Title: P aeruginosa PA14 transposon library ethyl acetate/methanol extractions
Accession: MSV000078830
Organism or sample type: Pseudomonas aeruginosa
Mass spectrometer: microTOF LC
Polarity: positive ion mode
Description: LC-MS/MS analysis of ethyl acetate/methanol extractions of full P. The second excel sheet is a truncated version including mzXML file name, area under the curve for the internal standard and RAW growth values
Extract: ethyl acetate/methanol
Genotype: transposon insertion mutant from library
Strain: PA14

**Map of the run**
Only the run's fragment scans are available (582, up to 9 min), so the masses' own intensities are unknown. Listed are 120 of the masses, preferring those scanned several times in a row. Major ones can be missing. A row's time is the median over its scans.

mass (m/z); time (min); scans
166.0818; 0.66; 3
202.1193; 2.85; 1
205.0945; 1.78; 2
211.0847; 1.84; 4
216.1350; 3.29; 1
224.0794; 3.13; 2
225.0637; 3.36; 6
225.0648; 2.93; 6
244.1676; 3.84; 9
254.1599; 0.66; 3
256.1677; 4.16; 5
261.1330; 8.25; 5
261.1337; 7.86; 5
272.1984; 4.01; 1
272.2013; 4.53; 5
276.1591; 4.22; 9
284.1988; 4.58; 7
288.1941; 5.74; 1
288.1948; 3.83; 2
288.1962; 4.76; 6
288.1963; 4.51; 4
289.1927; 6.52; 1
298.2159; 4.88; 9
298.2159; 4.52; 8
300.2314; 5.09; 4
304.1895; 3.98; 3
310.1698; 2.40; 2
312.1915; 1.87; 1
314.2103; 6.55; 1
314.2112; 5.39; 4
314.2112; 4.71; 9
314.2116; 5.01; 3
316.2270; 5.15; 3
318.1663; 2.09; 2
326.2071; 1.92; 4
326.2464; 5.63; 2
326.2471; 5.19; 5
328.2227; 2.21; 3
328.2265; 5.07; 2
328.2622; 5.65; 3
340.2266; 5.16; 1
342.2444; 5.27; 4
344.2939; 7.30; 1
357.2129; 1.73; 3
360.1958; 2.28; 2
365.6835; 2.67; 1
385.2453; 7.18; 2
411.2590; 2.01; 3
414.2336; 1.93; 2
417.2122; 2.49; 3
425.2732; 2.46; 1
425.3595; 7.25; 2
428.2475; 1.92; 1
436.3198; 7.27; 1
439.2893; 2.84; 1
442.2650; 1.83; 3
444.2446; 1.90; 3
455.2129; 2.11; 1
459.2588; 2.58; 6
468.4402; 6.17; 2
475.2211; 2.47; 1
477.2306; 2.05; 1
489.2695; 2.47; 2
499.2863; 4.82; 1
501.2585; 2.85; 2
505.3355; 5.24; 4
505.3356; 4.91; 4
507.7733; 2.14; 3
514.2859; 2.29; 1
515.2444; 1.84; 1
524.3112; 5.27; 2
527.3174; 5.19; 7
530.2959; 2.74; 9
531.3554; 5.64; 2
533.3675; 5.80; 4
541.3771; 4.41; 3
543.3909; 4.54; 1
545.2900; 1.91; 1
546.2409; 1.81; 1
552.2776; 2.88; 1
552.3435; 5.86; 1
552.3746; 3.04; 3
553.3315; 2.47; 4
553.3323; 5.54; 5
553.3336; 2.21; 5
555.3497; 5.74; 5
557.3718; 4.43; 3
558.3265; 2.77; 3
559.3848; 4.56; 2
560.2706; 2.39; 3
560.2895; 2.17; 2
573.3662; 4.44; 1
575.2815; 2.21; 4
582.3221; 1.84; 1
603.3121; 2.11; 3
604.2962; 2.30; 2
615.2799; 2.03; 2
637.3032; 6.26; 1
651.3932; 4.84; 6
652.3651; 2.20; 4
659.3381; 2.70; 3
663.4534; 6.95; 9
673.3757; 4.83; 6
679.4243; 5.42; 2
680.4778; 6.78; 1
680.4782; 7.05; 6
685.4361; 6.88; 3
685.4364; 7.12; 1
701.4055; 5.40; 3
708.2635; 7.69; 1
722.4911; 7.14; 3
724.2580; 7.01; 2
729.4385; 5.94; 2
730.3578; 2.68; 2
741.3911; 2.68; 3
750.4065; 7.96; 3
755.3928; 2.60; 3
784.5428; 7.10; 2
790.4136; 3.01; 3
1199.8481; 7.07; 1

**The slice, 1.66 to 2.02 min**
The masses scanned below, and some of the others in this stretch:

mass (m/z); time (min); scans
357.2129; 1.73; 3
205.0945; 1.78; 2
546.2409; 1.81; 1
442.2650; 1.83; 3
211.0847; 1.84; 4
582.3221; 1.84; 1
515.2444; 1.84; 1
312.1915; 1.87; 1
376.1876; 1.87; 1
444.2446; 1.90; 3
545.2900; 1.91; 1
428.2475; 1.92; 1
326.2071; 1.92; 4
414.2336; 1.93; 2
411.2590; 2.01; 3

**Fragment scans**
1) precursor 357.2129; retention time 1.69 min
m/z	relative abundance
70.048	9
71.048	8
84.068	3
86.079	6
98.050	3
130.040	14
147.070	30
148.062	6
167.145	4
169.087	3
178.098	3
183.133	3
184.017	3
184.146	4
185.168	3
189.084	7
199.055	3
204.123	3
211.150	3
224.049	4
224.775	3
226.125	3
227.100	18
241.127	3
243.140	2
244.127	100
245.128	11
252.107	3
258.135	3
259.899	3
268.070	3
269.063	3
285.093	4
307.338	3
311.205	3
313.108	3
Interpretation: Ion C16H29N4O5+, likely [M+H]+ of C16H28N4O5; structure open. A better scan would help confirm this. (p = 0.90).
Ranked candidates for C16H28N4O5 [M+H]+: Ile-Pro-Gln, CCC(C)C(N)C(=O)N1CCCC1C(=O)NC(CCC(N)=O)C(=O)O, p=10%; Leu-Pro-Gln, CC(C)CC(N)C(=O)N1CCCC1C(=O)NC(CCC(N)=O)C(=O)O, p=7%; other, p=83%
Assigned peaks: 130.040 = C7H4N3+; 227.100 = C10H15N2O4+ (loss of C6H14N2O); 244.127 = C10H18N3O4+ (loss of C6H11NO)

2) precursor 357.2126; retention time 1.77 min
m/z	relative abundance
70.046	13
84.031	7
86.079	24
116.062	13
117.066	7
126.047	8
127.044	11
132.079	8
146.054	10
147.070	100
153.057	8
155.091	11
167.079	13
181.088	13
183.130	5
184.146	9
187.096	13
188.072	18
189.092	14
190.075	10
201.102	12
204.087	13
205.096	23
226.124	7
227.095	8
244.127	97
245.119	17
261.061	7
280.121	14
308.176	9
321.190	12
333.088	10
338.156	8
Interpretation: Tentative composition C16H29N4O5+. A better scan would help confirm this. (p = 0.72).
Ranked candidates for C16H28N4O5 [M+H]+: Ile-Pro-Gln, CCC(C)C(N)C(=O)N1CCCC1C(=O)NC(CCC(N)=O)C(=O)O, p=13%; Leu-Pro-Gln, CC(C)CC(N)C(=O)N1CCCC1C(=O)NC(CCC(N)=O)C(=O)O, p=5%; other, p=82%
Assigned peaks: 117.066 = C4H9N2O2+; 132.079 = C9H10N+; 155.091 = C6H11N4O+; 188.072 = C11H10NO2+; 189.092 = C12H13O2+; 204.087 = C8H14NO5+ (loss of C8H15N3); 226.124 = C15H16NO+; 244.127 = C10H18N3O4+ (loss of C6H11NO); 321.190 = C16H25N4O3+ (loss of 2 H2O)

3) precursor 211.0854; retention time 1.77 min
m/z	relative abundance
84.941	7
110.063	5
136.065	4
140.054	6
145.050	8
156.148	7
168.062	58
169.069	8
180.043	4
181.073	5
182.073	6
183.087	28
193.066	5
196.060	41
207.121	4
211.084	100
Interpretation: Tentative composition C13H11N2O+. A better scan would help confirm this.

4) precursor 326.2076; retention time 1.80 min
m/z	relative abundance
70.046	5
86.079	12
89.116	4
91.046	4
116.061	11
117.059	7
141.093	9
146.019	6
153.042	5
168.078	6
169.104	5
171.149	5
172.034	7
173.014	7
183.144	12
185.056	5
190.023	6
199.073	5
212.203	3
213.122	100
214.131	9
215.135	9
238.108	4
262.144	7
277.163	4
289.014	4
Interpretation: Ion C16H28N3O4+, likely [M+H]+ of C16H27N3O4; structure open. (p = 0.72).
Ranked candidates for C16H27N3O4 [M+H]+: Ile-Pro-Pro, CCC(C)C(N)C(=O)N1CCCC1C(=O)N1CCCC1C(=O)O, p=38%; Leu-Pro-Pro, CC(C)CC(N)C(=O)N1CCCC1C(=O)N1CCCC1C(=O)O, p=20%; other, p=42%
Assigned peaks: 141.093 = C8H13O2+ (loss of C8H15N3O2); 146.019 = C3H4N3O4+ (loss of C13H24); 168.078 = C7H10N3O2+ (loss of C9H18O2); 171.149 = C9H19N2O+ (loss of C7H9NO3); 172.034 = C5H6N3O4+ (loss of C11H22); 185.056 = C7H9N2O4+ (loss of C9H19N); 199.073 = C8H11N2O4+ (loss of C8H17N); 213.122 = C10H17N2O3+ (loss of C6H11NO); 238.108 = C12H16NO4+ (loss of C4H12N2); 262.144 = C15H20NO3+

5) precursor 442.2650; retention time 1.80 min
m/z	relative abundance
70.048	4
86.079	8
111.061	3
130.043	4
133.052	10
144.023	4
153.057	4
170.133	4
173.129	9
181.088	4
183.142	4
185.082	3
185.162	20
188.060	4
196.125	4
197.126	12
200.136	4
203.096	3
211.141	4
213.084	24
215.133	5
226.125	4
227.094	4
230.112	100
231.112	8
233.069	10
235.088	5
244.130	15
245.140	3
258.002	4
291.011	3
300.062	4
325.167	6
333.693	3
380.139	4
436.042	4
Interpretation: Ion C20H36N5O6+, likely [M+H]+ of C20H35N5O6; structure open. A better scan would help confirm this. (p = 0.75).
Ranked candidates for C20H35N5O6 [M+H]+: CCC(C)C(N)C(=O)NC(C(=O)N1CCCC1C(=O)NC(CC(N)=O)C(=O)O)C(C)C (in silico), p=8%; CC(C)CC(N)C(=O)NC(C(=O)N1CCCC1C(=O)NC(CC(N)=O)C(=O)O)C(C)C (in silico), p=4%; other, p=88%
Assigned peaks: 173.129 = C8H17N2O2+; 230.112 = C9H16N3O4+; 231.112 = C13H15N2O2+; 235.088 = C15H11N2O+; 244.130 = C10H18N3O4+ (loss of C10H18N2O2)

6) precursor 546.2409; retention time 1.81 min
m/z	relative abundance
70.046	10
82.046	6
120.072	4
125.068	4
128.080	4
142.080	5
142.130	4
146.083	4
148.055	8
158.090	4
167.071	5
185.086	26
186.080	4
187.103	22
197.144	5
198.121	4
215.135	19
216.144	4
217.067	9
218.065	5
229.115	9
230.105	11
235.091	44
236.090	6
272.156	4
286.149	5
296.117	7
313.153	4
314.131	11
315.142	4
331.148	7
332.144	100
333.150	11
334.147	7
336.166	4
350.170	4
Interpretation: Ion C22H36N5O11+, likely [M+H]+ of C22H35N5O11; structure open. (p = 0.88). Class: Polypeptides. A better scan would help confirm this.
Ranked candidates for C22H35N5O11 [M+H]+: CC(C)C(NC(=O)C(N)CC(=O)O)C(=O)N1CCCC1C(=O)NC(CO)C(=O)NC(CCC(=O)O)C(=O)O (in silico), p=9%; CC(C)C(N)C(=O)NC(CC(=O)O)C(=O)N1CCCC1C(=O)NC(CO)C(=O)NC(CCC(=O)O)C(=O)O (in silico), p=3%; other, p=88%
Assigned peaks: 128.080 = C5H10N3O+; 167.071 = C9H11O3+; 235.091 = C8H15N2O6+; 313.153 = C13H21N4O5+

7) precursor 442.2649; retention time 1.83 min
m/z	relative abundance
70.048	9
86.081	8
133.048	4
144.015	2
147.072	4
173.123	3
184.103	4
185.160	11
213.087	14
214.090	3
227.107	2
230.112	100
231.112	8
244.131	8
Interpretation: Ion C20H36N5O6+, likely [M+H]+ of C20H35N5O6; structure open. (p = 0.76).
Ranked candidates for C20H35N5O6 [M+H]+: CCC(C)C(N)C(=O)NC(C(=O)N1CCCC1C(=O)NC(CC(N)=O)C(=O)O)C(C)C (in silico), p=10%; CC(C)CC(N)C(=O)NC(C(=O)N1CCCC1C(=O)NC(CC(N)=O)C(=O)O)C(C)C (in silico), p=5%; other, p=85%
Assigned peaks: 213.087 = C9H13N2O4+; 244.131 = C10H18N3O4+ (loss of C10H18N2O2)

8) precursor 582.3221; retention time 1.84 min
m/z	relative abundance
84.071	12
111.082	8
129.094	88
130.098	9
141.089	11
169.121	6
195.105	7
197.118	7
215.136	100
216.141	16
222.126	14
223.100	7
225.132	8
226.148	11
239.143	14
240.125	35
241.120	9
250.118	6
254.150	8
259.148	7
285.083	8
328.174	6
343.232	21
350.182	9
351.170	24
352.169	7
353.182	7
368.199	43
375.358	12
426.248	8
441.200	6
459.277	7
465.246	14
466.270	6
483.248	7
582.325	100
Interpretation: Ion C26H44N7O8+, likely [M+H]+ of C26H43N7O8; structure open. A better scan would help confirm this. (p = 0.84).
Assigned peaks: 111.082 = C7H11O+; 197.118 = C11H17O3+; 250.118 = C12H16N3O3+; 254.150 = C12H20N3O3+; 259.148 = C20H19+; 285.083 = C10H13N4O6+; 351.170 = C16H23N4O5+; 353.182 = C16H25N4O5+; 459.277 = C21H39N4O7+ (loss of C5H5N3O); 466.270 = C22H36N5O6+ (loss of C4H8N2O2); 483.248 = C22H35N4O8+ (loss of C4H9N3); 582.325 = C26H44N7O8+ precursor

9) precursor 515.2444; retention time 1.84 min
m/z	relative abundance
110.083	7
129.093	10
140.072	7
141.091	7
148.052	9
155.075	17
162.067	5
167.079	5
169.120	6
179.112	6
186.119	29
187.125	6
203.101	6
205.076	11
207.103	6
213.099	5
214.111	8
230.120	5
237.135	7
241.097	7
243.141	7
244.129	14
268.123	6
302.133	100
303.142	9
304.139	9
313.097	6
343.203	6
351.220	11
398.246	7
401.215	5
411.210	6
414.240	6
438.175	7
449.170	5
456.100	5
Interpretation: Ion C21H35N6O9+, likely [M+H]+ of C21H34N6O9; structure open. A better scan would help confirm this. (p = 0.80).
Assigned peaks: 129.093 = C7H13O2+; 140.072 = C7H10NO2+; 141.091 = C8H13O2+; 162.067 = C8H8N3O+; 169.120 = C6H13N6+; 179.112 = C5H15N4O3+; 205.076 = C14H9N2+; 207.103 = C12H15O3+; 230.120 = C14H16NO2+; 241.097 = C14H13N2O2+; 244.129 = C10H18N3O4+; 268.123 = C7H18N5O6+; 313.097 = C8H17N4O9+

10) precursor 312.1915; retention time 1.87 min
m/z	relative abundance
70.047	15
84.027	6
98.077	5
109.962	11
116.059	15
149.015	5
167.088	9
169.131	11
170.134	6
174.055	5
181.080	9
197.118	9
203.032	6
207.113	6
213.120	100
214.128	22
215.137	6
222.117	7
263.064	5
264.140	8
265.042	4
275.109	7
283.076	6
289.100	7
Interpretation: Tentative composition C15H26N3O4+. Much of the strong signal is not assigned to this ion.

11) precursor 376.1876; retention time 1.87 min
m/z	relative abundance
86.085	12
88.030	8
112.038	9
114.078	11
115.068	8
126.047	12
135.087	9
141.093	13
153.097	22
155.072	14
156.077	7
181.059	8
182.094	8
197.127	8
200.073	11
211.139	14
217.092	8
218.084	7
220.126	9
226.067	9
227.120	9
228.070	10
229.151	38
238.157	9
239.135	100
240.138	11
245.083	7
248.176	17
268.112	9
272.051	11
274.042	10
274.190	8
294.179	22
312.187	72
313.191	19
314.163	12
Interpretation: Tentative composition C19H26N3O5+. A better scan would help confirm this. Much of the strong signal is not assigned to this ion.

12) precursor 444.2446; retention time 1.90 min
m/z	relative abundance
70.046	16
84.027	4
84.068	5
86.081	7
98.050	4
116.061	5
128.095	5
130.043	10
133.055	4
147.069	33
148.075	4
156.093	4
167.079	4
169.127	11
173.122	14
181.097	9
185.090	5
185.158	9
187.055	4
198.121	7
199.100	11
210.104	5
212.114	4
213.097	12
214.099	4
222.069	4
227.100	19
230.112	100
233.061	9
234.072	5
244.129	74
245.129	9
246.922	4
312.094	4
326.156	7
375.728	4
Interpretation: Ion C19H34N5O7+, likely [M+H]+ of C19H33N5O7; structure open. A better scan would help confirm this. (p = 0.88).
Ranked candidates for C19H33N5O7 [M+H]+: CC(C)C(NC(=O)C(N)C(C)O)C(=O)N1CCCC1C(=O)NC(CCC(N)=O)C(=O)O (in silico), p=6%; CCC(C)C(NC(=O)C(N)CO)C(=O)N1CCCC1C(=O)NC(CCC(N)=O)C(=O)O (in silico), p=4%; other, p=90%
Assigned peaks: 181.097 = C9H13N2O2+; 227.100 = C5H15N4O6+; 233.061 = C16H9O2+; 234.072 = C7H12N3O6+; 244.129 = C10H18N3O4+; 326.156 = C16H24NO6+ (loss of C3H10N4O)

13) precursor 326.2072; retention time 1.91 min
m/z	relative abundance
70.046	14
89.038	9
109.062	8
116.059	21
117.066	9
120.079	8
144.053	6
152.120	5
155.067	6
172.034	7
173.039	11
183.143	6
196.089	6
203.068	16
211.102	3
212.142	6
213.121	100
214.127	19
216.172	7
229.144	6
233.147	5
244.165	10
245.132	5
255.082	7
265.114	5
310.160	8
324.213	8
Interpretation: Ion C16H28N3O4+, likely [M+H]+ of C16H27N3O4; structure open. A better scan would help confirm this. (p = 0.73).
Ranked candidates for C16H27N3O4 [M+H]+: Ile-Pro-Pro, CCC(C)C(N)C(=O)N1CCCC1C(=O)N1CCCC1C(=O)O, p=26%; Leu-Pro-Pro, CC(C)CC(N)C(=O)N1CCCC1C(=O)N1CCCC1C(=O)O, p=26%; other, p=48%
Assigned peaks: 89.038 = C7H5+; 109.062 = C2H9N2O3+; 117.066 = C4H9N2O2+; 172.034 = C5H6N3O4+ (loss of C11H22); 212.142 = C15H18N+; 213.121 = C10H17N2O3+ (loss of C6H11NO); 216.172 = C10H22N3O2+ (loss of C6H6O2); 229.144 = C12H21O4+ (loss of C4H7N3); 233.147 = C10H21N2O4+ (loss of C6H7N); 244.165 = C11H22N3O3+ (loss of C5H6O)

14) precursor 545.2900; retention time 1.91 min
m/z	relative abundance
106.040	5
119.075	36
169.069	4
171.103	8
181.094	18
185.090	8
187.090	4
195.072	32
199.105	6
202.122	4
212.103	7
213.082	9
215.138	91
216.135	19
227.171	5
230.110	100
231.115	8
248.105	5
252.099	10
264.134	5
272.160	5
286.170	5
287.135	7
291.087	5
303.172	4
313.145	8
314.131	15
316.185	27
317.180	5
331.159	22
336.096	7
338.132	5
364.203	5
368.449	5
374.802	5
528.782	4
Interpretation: Ion C23H41N6O9+, likely [M+H]+ of C23H40N6O9; structure open. A better scan would help confirm this. (p = 0.82).
Ranked candidates for C23H40N6O9 [M+H]+: CC(C)C(NC(=O)C1CCCN1C(=O)C(NC(=O)C(CCC(N)=O)NC(=O)C(N)C(C)O)C(C)O)C(=O)O (in silico), p=15%; other, p=85%
Assigned peaks: 106.040 = C5H4N3+; 171.103 = C9H15O3+; 195.072 = C4H11N4O5+; 199.105 = C4H15N4O5+; 202.122 = C13H16NO+; 212.103 = C9H14N3O3+; 213.082 = C4H13N4O6+; 215.138 = C10H19N2O3+; 216.135 = C9H18N3O3+; 264.134 = C13H18N3O3+; 272.160 = C12H22N3O4+; 286.170 = C8H24N5O6+; 313.145 = C8H21N6O7+; 364.203 = C22H26N3O2+

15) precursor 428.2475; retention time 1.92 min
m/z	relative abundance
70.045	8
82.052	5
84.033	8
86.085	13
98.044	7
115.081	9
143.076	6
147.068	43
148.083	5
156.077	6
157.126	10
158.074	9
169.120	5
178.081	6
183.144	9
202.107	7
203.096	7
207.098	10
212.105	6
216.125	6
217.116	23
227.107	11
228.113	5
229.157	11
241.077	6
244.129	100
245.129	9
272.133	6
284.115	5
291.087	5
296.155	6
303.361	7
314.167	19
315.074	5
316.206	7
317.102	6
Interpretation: Ion C19H34N5O6+, likely [M+H]+ of C19H33N5O6; structure open. A better scan would help confirm this. (p = 0.79).
Ranked candidates for C19H33N5O6 [M+H]+: CCC(C)C(NC(=O)C(C)N)C(=O)N1CCCC1C(=O)NC(CCC(N)=O)C(=O)O (in silico), p=9%; CC(C)CC(NC(=O)C(C)N)C(=O)N1CCCC1C(=O)NC(CCC(N)=O)C(=O)O (in silico), p=6%; other, p=85%
Assigned peaks: 156.077 = C6H10N3O2+; 178.081 = C5H12N3O4+; 207.098 = C7H15N2O5+; 227.107 = C15H15O2+; 228.113 = C13H14N3O+; 244.129 = C10H18N3O4+ (loss of C9H16N2O2); 272.133 = C10H18N5O4+ (loss of C9H16O2); 284.115 = C13H18NO6+ (loss of C6H16N4); 296.155 = C9H22N5O6+ (loss of C10H12)

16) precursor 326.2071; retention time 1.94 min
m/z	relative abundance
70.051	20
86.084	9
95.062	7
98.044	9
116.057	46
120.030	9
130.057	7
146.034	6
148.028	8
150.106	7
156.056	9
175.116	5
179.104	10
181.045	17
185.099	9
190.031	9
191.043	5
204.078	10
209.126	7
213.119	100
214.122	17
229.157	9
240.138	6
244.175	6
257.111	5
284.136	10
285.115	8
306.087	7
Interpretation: Tentative composition C16H28N3O4+. A better scan would help confirm this. Much of the strong signal is not assigned to this ion.

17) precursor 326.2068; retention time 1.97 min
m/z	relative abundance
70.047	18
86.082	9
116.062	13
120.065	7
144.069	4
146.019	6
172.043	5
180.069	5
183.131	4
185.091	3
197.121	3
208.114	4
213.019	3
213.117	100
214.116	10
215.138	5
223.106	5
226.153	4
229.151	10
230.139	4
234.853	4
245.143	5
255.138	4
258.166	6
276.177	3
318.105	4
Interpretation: Tentative composition C16H28N3O4+. A better scan would help confirm this. Much of the strong signal is not assigned to this ion.

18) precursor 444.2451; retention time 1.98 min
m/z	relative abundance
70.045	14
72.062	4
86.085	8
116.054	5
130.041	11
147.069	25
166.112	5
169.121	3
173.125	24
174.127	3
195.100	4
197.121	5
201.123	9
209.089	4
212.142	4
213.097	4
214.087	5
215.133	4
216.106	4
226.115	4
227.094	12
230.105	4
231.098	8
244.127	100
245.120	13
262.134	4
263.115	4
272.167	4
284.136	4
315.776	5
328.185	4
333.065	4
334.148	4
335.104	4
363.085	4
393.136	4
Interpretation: Ion C19H34N5O7+, likely [M+H]+ of C19H33N5O7; structure open. A better scan would help confirm this. (p = 0.85).
Assigned peaks: 130.041 = C7H4N3+; 201.123 = C9H17N2O3+; 214.087 = C13H12NO2+; 226.115 = C5H16N5O5+; 231.098 = C9H15N2O5+; 272.167 = C17H22NO2+

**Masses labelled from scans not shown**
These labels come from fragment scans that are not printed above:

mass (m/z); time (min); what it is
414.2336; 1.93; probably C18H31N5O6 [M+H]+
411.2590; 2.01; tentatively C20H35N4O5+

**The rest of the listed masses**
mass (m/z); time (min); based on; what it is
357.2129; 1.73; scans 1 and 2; probably C16H28N4O5 [M+H]+
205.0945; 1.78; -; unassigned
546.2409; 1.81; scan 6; probably C22H35N5O11 [M+H]+
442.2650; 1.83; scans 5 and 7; probably C20H35N5O6 [M+H]+
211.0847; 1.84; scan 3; tentatively C13H11N2O+
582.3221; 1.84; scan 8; probably C26H43N7O8 [M+H]+
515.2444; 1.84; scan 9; probably C21H34N6O9 [M+H]+
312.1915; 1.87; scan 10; tentatively C15H26N3O4+ (the spectrum may be mixed)
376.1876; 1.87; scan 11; tentatively C19H26N3O5+ (the spectrum may be mixed)
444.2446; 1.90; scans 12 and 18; probably C19H33N5O7 [M+H]+
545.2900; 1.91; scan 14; probably C23H40N6O9 [M+H]+
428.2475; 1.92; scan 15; probably C19H33N5O6 [M+H]+
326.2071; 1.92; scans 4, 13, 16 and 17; probably C16H27N3O4 [M+H]+